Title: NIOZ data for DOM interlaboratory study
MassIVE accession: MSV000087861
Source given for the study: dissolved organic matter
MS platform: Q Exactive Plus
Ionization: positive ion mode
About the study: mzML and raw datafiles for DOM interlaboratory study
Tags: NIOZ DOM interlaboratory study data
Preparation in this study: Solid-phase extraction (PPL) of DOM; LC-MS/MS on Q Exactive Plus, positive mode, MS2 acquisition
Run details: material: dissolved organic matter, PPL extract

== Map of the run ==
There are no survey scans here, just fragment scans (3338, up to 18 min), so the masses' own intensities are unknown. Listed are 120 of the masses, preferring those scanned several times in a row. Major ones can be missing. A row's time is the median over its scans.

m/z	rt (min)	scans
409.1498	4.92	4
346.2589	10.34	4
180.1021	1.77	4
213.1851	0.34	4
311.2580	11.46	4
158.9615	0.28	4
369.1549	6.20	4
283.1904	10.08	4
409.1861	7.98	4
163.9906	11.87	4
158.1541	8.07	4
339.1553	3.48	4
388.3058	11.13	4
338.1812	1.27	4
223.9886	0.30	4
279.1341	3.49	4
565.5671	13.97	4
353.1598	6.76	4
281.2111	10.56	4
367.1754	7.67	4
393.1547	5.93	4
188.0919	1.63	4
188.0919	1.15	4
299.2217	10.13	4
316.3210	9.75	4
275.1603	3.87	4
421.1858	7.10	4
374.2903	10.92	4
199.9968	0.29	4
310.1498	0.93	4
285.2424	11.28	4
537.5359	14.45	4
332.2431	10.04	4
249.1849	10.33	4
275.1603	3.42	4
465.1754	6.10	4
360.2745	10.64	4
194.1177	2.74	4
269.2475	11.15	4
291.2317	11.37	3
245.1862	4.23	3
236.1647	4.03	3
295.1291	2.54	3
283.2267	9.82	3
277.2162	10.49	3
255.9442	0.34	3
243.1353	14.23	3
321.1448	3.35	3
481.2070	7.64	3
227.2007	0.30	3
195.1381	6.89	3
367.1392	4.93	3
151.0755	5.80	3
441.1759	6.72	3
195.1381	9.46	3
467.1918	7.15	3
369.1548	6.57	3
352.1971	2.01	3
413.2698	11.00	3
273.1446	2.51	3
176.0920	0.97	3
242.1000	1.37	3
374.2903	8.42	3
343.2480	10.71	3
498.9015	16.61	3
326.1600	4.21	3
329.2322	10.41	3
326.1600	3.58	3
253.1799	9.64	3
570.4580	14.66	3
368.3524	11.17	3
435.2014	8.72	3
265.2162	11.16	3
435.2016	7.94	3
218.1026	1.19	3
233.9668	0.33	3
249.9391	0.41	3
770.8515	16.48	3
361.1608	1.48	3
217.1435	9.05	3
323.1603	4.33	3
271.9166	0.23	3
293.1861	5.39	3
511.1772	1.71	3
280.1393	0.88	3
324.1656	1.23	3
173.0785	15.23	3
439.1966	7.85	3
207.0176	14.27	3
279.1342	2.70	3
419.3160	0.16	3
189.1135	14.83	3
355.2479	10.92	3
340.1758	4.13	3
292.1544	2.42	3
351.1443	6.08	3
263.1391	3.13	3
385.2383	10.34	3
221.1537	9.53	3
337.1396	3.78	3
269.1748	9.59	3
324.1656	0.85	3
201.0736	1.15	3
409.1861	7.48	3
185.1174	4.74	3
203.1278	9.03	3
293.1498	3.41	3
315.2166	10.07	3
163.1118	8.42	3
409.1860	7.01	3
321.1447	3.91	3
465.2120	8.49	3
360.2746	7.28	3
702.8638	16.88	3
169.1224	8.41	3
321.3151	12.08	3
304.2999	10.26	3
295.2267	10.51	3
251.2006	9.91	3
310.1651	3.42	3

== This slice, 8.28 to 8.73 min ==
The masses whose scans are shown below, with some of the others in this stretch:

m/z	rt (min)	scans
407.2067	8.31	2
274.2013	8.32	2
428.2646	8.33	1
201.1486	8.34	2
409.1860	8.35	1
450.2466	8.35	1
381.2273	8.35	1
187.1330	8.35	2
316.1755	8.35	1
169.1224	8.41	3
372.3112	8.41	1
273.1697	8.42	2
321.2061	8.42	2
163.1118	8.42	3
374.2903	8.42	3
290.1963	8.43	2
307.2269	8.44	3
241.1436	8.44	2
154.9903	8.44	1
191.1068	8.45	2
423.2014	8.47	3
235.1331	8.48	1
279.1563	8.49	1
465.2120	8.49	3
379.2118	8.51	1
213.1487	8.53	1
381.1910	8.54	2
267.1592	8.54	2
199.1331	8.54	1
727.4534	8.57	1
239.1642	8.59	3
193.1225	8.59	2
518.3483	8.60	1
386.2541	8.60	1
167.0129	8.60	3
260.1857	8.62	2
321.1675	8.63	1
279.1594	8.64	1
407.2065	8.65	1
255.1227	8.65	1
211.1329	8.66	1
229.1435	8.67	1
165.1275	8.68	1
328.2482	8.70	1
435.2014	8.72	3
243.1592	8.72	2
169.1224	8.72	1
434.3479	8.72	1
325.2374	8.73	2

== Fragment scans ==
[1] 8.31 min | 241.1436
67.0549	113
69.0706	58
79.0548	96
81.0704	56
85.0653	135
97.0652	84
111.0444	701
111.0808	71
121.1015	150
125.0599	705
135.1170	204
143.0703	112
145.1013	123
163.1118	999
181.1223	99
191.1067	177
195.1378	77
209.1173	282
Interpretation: Ion formula C13H21O4+; adduct and structure open. Estimated probability 0.99.
Peak formulas, by exact mass: 67.0549 C5H7+; 69.0706 C5H9+; 79.0548 C6H7+; 81.0704 C6H9+; 85.0653 C5H9O+; 97.0652 C6H9O+; 111.0444 C6H7O2+; 111.0808 C7H11O+; 121.1015 C9H13+; 125.0599 C7H9O2+; 135.1170 C10H15+; 143.0703 C7H11O3+; 145.1013 C11H13+; 163.1118 C11H15O+; 181.1223 C11H17O2+; 191.1067 C12H15O2+; 195.1378 C12H19O2+; 209.1173 C12H17O3+

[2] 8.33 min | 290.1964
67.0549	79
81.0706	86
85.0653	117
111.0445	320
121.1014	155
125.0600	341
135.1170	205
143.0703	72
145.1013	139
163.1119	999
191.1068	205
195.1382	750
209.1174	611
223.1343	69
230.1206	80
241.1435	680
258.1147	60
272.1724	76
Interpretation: Ion formula C14H28NO5+; adduct and structure open. Estimated probability 1.00.
Peak formulas, by exact mass: 67.0549 C5H7+; 81.0706 C6H9+; 85.0653 C5H9O+; 111.0445 C6H7O2+; 121.1014 C9H13+; 125.0600 C7H9O2+; 135.1170 C10H15+; 143.0703 C7H11O3+; 145.1013 C11H13+; 163.1119 C11H15O+; 191.1068 C12H15O2+; 195.1382 C12H19O2+; 209.1174 C12H17O3+; 223.1343 C13H19O3+; 241.1435 C13H21O4+

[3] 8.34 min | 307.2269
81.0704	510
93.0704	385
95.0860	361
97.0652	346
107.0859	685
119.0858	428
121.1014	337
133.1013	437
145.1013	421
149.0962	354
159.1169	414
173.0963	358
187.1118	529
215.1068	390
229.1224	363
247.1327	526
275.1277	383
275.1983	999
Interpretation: Ion formula C19H31O3+; adduct and structure open. Estimated probability 1.00.
Peak formulas, by exact mass: 81.0704 C6H9+; 93.0704 C7H9+; 95.0860 C7H11+; 97.0652 C6H9O+; 107.0859 C8H11+; 119.0858 C9H11+; 121.1014 C9H13+; 133.1013 C10H13+; 145.1013 C11H13+; 149.0962 C10H13O+; 159.1169 C12H15+

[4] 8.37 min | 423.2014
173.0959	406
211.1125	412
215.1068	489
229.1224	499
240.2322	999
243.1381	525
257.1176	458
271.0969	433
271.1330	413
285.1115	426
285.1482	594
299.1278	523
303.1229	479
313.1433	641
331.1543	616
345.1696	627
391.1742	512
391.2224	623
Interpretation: Likely formula C22H30O8 ([M+H]+, ion C22H31O8+). Estimated probability 0.88.
Peak formulas, by exact mass: 173.0959 C12H13O+; 211.1125 C15H15O+; 215.1068 C14H15O2+; 229.1224 C15H17O2+; 243.1381 C16H19O2+; 257.1176 C16H17O3+; 271.1330 C17H19O3+; 303.1229 C17H19O5+; 331.1543 C19H23O5+; 345.1696 C20H25O5+

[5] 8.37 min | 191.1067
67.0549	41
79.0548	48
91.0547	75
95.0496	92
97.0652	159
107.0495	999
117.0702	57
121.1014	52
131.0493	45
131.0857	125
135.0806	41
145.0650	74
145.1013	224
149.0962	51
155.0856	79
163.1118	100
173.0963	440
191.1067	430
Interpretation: Ion formula C12H15O2+; adduct and structure open. Estimated probability 1.00.
Peak formulas, by exact mass: 67.0549 C5H7+; 79.0548 C6H7+; 91.0547 C7H7+; 95.0496 C6H7O+; 97.0652 C6H9O+; 107.0495 C7H7O+; 117.0702 C9H9+; 121.1014 C9H13+; 131.0493 C9H7O+; 131.0857 C10H11+; 135.0806 C9H11O+; 145.0650 C10H9O+; 145.1013 C11H13+; 149.0962 C10H13O+; 155.0856 C12H11+; 163.1118 C11H15O+; 173.0963 C12H13O+; 191.1067 precursor

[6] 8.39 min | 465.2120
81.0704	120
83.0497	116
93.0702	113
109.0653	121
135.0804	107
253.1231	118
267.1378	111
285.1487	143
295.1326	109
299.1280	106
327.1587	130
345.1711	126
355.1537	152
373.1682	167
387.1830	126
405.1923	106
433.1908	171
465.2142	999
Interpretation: Ion formula probably C24H33O9+. Estimated probability 0.76.
Peak formulas, by exact mass: 81.0704 C6H9+; 83.0497 C5H7O+; 93.0702 C7H9+; 109.0653 C7H9O+; 135.0804 C9H11O+; 253.1231 C17H17O2+; 285.1487 C18H21O3+; 299.1280 C18H19O4+; 345.1711 C20H25O5+; 405.1923 C22H29O7+; 465.2142 precursor

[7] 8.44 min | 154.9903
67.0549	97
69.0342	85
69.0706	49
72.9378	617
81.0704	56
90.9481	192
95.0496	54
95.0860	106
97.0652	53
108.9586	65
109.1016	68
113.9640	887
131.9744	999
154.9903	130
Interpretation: Reads as inorganic or metal-containing ion. Estimated probability 0.80.

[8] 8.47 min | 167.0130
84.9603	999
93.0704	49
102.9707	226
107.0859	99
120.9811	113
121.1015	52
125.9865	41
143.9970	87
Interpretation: Reads as inorganic or metal-containing ion. Estimated probability 0.80.

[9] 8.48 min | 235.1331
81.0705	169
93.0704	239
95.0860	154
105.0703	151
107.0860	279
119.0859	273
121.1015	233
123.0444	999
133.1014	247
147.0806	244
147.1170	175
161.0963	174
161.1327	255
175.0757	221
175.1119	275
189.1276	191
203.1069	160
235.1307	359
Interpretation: Ion formula C14H19O3+; adduct and structure open. Estimated probability 1.00.
Peak formulas, by exact mass: 81.0705 C6H9+; 93.0704 C7H9+; 95.0860 C7H11+; 105.0703 C8H9+; 107.0860 C8H11+; 119.0859 C9H11+; 121.1015 C9H13+; 123.0444 C7H7O2+; 133.1014 C10H13+; 147.0806 C10H11O+; 147.1170 C11H15+; 161.0963 C11H13O+; 161.1327 C12H17+; 175.0757 C11H11O2+; 175.1119 C12H15O+; 189.1276 C13H17O+; 203.1069 C13H15O2+

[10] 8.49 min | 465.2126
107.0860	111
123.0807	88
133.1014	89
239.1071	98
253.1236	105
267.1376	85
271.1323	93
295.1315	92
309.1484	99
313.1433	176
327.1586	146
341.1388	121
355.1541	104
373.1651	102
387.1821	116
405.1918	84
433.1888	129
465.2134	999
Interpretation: Ion formula probably C24H33O9+. Estimated probability 0.63.
Peak formulas, by exact mass: 107.0860 C8H11+; 123.0807 C8H11O+; 133.1014 C10H13+; 239.1071 C16H15O2+; 253.1236 C17H17O2+; 355.1541 C21H23O5+; 373.1651 C21H25O6+; 387.1821 C22H27O6+; 405.1918 C22H29O7+; 465.2134 precursor

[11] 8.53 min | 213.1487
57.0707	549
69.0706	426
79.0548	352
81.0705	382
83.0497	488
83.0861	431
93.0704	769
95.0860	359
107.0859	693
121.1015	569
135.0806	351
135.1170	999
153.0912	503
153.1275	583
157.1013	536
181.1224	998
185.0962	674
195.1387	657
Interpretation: Ion formula C12H21O3+; adduct and structure open. Estimated probability 1.00.
Peak formulas, by exact mass: 57.0707 C4H9+; 69.0706 C5H9+; 79.0548 C6H7+; 81.0705 C6H9+; 83.0497 C5H7O+; 83.0861 C6H11+; 93.0704 C7H9+; 95.0860 C7H11+; 107.0859 C8H11+; 121.1015 C9H13+; 135.0806 C9H11O+; 135.1170 C10H15+; 153.0912 C9H13O2+; 153.1275 C10H17O+; 181.1224 C11H17O2+; 195.1387 C12H19O2+

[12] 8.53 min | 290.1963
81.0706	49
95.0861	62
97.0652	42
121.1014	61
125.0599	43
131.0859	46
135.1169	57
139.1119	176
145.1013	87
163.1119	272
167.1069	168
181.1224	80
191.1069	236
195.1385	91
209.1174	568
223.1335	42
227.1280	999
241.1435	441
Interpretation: Likely formula C14H24O5 ([M+NH4]+, ion C14H28NO5+). Estimated probability 0.99.
Peak formulas, by exact mass: 81.0706 C6H9+; 95.0861 C7H11+; 97.0652 C6H9O+; 121.1014 C9H13+; 125.0599 C7H9O2+; 131.0859 C10H11+; 135.1169 C10H15+; 139.1119 C9H15O+; 145.1013 C11H13+; 163.1119 C11H15O+; 181.1224 C11H17O2+; 191.1069 C12H15O2+; 195.1385 C12H19O2+; 209.1174 C12H17O3+; 223.1335 C13H19O3+; 227.1280 C12H19O4+; 241.1435 C13H21O4+

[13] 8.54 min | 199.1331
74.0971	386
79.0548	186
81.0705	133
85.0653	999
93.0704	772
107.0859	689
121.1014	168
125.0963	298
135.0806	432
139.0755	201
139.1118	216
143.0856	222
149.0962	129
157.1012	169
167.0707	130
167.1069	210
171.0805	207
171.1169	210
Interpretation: Ion formula C11H19O3+; adduct and structure open. Estimated probability 0.99.
Peak formulas, by exact mass: 79.0548 C6H7+; 81.0705 C6H9+; 85.0653 C5H9O+; 93.0704 C7H9+; 107.0859 C8H11+; 121.1014 C9H13+; 125.0963 C8H13O+; 135.0806 C9H11O+; 139.0755 C8H11O2+; 139.1118 C9H15O+; 149.0962 C10H13O+; 167.1069 C10H15O2+

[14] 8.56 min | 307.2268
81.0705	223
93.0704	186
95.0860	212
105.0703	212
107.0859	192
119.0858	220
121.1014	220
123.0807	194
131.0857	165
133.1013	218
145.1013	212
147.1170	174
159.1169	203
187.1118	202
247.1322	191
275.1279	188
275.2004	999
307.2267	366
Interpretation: Ion formula C19H31O3+; adduct and structure open. Estimated probability 0.99.
Peak formulas, by exact mass: 81.0705 C6H9+; 93.0704 C7H9+; 95.0860 C7H11+; 105.0703 C8H9+; 107.0859 C8H11+; 119.0858 C9H11+; 121.1014 C9H13+; 123.0807 C8H11O+; 131.0857 C10H11+; 133.1013 C10H13+; 145.1013 C11H13+; 147.1170 C11H15+; 159.1169 C12H15+; 307.2267 precursor

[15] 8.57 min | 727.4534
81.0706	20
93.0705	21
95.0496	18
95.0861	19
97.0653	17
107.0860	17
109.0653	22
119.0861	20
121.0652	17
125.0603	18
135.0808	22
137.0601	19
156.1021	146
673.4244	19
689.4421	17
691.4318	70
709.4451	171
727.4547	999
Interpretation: Precursor loses H2O to 709.4451, 3 H2O to 673.4244. Formula candidates: C41H63N2O9+, score 0.70. The first would be C41H62N2O9 as [M+H]+. If C41H63N2O9+: fragments: 709.4451 C41H61N2O8+, 691.4318 C41H59N2O7+, 673.4244 C41H57N2O6+, 156.1021 C8H14NO2+, 137.0601 C8H9O2+, 135.0808 C9H11O+, 125.0603 C7H9O2+, 121.0652 C8H9O+, 119.0861 C9H11+, 109.0653 C7H9O+, 107.0860 C8H11+, 97.0653 C6H9O+, 95.0861 C7H11+, 95.0496 C6H7O+, 93.0705 C7H9+, 81.0706 C6H9+.

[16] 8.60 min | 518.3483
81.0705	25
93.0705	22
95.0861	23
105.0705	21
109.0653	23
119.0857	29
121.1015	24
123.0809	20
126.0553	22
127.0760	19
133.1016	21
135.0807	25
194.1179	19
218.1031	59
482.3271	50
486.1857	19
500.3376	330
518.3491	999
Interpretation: Ion formula C30H48NO6+; adduct and structure open. Estimated probability 0.92.
Peak formulas, by exact mass: 81.0705 C6H9+; 93.0705 C7H9+; 95.0861 C7H11+; 105.0705 C8H9+; 109.0653 C7H9O+; 119.0857 C9H11+; 121.1015 C9H13+; 123.0809 C8H11O+; 126.0553 C6H8NO2+; 127.0760 C7H11O2+; 133.1016 C10H13+; 135.0807 C9H11O+; 194.1179 C11H16NO2+; 218.1031 C9H16NO5+; 482.3271 C30H44NO4+; 500.3376 C30H46NO5+; 518.3491 precursor

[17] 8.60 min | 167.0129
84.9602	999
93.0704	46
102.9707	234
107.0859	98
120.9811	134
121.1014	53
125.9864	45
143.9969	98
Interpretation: Reads as inorganic or metal-containing ion. Estimated probability 0.80.

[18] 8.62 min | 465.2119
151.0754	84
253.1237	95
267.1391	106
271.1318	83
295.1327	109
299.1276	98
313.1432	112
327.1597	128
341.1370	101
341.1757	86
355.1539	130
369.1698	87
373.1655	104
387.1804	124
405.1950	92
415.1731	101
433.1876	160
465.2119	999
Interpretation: Ion formula C24H33O9+; adduct and structure open. Estimated probability 0.99.
Peak formulas, by exact mass: 151.0754 C9H11O2+; 253.1237 C17H17O2+; 267.1391 C18H19O2+; 327.1597 C20H23O4+; 341.1757 C21H25O4+; 369.1698 C22H25O5+; 373.1655 C21H25O6+; 387.1804 C22H27O6+; 433.1876 C23H29O8+; 465.2119 precursor

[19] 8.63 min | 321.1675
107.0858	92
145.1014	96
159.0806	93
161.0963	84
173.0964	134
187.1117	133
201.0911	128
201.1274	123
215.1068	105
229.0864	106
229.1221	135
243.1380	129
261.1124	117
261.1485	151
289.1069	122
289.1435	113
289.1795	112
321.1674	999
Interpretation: Ion formula C16H26NaO5+; adduct and structure open. Another ion of the same compound would help confirm this. Estimated probability 0.97.
Peak formulas, by exact mass: 107.0858 C8H11+; 145.1014 C11H13+; 159.0806 C11H11O+; 161.0963 C11H13O+; 173.0964 C12H13O+; 187.1117 C13H15O+; 201.0911 C13H13O2+; 201.1274 C14H17O+; 215.1068 C14H15O2+; 229.1221 C15H17O2+; 243.1380 C16H19O2+; 261.1485 C16H21O3+; 321.1674 precursor

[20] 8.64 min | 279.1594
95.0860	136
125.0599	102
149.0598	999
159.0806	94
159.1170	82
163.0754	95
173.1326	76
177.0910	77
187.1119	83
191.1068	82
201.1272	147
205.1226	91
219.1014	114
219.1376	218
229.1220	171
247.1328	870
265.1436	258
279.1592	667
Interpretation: Ion formula C16H23O4+; adduct and structure open. Estimated probability 1.00.
Peak formulas, by exact mass: 95.0860 C7H11+; 125.0599 C7H9O2+; 149.0598 C9H9O2+; 159.0806 C11H11O+; 159.1170 C12H15+; 163.0754 C10H11O2+; 173.1326 C13H17+; 177.0910 C11H13O2+; 187.1119 C13H15O+; 191.1068 C12H15O2+; 201.1272 C14H17O+; 205.1226 C13H17O2+; 219.1014 C13H15O3+; 219.1376 C14H19O2+; 247.1328 C15H19O3+; 265.1436 C15H21O4+; 279.1592 precursor

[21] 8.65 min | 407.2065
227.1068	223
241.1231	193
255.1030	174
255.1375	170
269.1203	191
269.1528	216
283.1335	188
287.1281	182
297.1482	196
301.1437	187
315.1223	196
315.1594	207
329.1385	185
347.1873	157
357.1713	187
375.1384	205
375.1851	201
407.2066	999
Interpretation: Likely formula C22H30O7 ([M+H]+, ion C22H31O7+). Estimated probability 0.87.
Peak formulas, by exact mass: 227.1068 C15H15O2+; 241.1231 C16H17O2+; 287.1281 C17H19O4+; 301.1437 C18H21O4+; 315.1594 C19H23O4+; 329.1385 C19H21O5+; 347.1873 C20H27O5+; 357.1713 C21H25O5+; 407.2066 precursor

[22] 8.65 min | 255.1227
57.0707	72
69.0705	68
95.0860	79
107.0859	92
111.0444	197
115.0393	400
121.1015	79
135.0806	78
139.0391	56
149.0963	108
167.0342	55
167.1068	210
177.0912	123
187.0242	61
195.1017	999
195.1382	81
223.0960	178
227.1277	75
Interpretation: Likely formula C13H18O5 ([M+H]+, ion C13H19O5+). Estimated probability 0.86.
Peak formulas, by exact mass: 57.0707 C4H9+; 69.0705 C5H9+; 95.0860 C7H11+; 107.0859 C8H11+; 111.0444 C6H7O2+; 115.0393 C5H7O3+; 121.1015 C9H13+; 135.0806 C9H11O+; 139.0391 C7H7O3+; 149.0963 C10H13O+; 167.0342 C8H7O4+; 167.1068 C10H15O2+; 177.0912 C11H13O2+; 195.1017 C11H15O3+; 227.1277 C12H19O4+

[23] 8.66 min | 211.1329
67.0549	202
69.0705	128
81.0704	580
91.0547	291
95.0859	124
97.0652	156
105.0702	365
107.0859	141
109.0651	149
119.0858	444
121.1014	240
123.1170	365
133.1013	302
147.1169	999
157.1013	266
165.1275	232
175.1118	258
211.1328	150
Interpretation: A weak lead: FA 12:2;O2, C12H20O4, [M+H-H2O]+. Estimated probability 0.58.
Peak formulas, by exact mass: 67.0549 C5H7+; 69.0705 C5H9+; 81.0704 C6H9+; 91.0547 C7H7+; 95.0859 C7H11+; 97.0652 C6H9O+; 105.0702 C8H9+; 107.0859 C8H11+; 109.0651 C7H9O+; 119.0858 C9H11+; 121.1014 C9H13+; 123.1170 C9H15+; 133.1013 C10H13+; 147.1169 C11H15+; 157.1013 C12H13+; 165.1275 C11H17O+; 175.1118 C12H15O+; 211.1328 precursor

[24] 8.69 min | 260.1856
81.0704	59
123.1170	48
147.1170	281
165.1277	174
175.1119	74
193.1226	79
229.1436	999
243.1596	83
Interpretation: Ion formula C13H26NO4+; adduct and structure open. Estimated probability 1.00.
Peak formulas, by exact mass: 81.0704 C6H9+; 123.1170 C9H15+; 147.1170 C11H15+; 165.1277 C11H17O+; 175.1119 C12H15O+; 193.1226 C12H17O2+; 229.1436 C12H21O4+; 243.1596 C13H23O4+

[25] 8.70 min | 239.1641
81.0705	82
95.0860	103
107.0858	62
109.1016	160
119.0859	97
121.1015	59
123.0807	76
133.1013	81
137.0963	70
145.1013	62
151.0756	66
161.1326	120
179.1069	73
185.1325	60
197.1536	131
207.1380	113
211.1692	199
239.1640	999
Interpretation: Ion formula C14H23O3+; adduct and structure open. Estimated probability 1.00.
Peak formulas, by exact mass: 81.0705 C6H9+; 95.0860 C7H11+; 107.0858 C8H11+; 109.1016 C8H13+; 119.0859 C9H11+; 121.1015 C9H13+; 123.0807 C8H11O+; 133.1013 C10H13+; 137.0963 C9H13O+; 145.1013 C11H13+; 151.0756 C9H11O2+; 161.1326 C12H17+; 179.1069 C11H15O2+; 185.1325 C14H17+; 197.1536 C12H21O2+; 207.1380 C13H19O2+; 211.1692 C13H23O2+; 239.1640 precursor

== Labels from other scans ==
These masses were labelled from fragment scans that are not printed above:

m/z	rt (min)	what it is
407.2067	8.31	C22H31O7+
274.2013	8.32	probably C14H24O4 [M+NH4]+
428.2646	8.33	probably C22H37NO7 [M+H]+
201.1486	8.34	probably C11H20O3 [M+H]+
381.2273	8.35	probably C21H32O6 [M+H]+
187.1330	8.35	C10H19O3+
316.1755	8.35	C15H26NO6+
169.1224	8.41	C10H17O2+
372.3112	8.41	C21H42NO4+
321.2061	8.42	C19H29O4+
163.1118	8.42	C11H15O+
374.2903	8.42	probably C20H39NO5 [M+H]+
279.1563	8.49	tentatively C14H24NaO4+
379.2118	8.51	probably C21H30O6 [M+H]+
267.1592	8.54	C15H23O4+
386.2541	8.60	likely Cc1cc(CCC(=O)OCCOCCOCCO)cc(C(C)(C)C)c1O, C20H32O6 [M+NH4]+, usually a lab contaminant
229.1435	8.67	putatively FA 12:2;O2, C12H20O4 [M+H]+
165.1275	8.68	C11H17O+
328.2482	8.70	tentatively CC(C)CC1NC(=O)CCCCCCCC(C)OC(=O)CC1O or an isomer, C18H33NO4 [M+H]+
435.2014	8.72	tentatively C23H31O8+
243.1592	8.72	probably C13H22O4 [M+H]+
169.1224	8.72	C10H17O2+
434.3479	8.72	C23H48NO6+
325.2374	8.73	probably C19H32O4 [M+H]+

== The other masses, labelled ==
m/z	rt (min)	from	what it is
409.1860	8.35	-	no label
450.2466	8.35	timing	probably [M+Na]+ of the molecule that gives 428.2646 (C22H37NO7)
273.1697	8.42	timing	probably [M+H]+ of the molecule that gives 290.1963 (C14H24O5)
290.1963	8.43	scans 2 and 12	probably C14H24O5 [M+NH4]+
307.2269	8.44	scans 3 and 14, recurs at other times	C19H31O3+ (perhaps background, or a peak's tail)
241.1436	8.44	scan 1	C13H21O4+
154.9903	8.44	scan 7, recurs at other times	probably an inorganic or metal-containing ion (perhaps background, or a peak's tail)
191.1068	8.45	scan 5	C12H15O2+
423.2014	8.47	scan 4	probably C22H30O8 [M+H]+
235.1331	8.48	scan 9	C14H19O3+
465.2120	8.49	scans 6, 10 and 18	tentatively C24H33O9+
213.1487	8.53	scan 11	C12H21O3+
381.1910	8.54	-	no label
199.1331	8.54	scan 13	C11H19O3+
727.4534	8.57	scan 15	no label
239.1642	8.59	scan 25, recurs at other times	C14H23O3+ (perhaps background, or a peak's tail)
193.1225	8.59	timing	probably [M+H-2H2O]+ of the molecule that gives 229.1435 (putatively FA 12:2;O2)
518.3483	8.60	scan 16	C30H48NO6+
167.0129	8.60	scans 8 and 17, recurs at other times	probably an inorganic or metal-containing ion (perhaps background, or a peak's tail)
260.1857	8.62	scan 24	C13H26NO4+
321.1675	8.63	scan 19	probably C16H26NaO5+
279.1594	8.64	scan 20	C16H23O4+
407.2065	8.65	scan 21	probably C22H30O7 [M+H]+
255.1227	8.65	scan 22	probably C13H18O5 [M+H]+
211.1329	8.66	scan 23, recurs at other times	tentatively FA 12:2;O2, C12H20O4 [M+H-H2O]+ (perhaps background, or a peak's tail)

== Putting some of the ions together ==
- At 8.33 min, 2 masses probably come from one molecule, C22H37NO7: 428.2646 [M+H]+ and 450.2466 [M+Na]+.
- At 8.43 min, 2 masses probably come from one molecule, C14H24O5: 290.1963 [M+NH4]+ and 273.1697 [M+H]+.
- At 8.67 min, 2 masses probably come from one molecule, putatively FA 12:2;O2 (C12H20O4): 229.1435 [M+H]+ and 193.1225 [M+H-2H2O]+.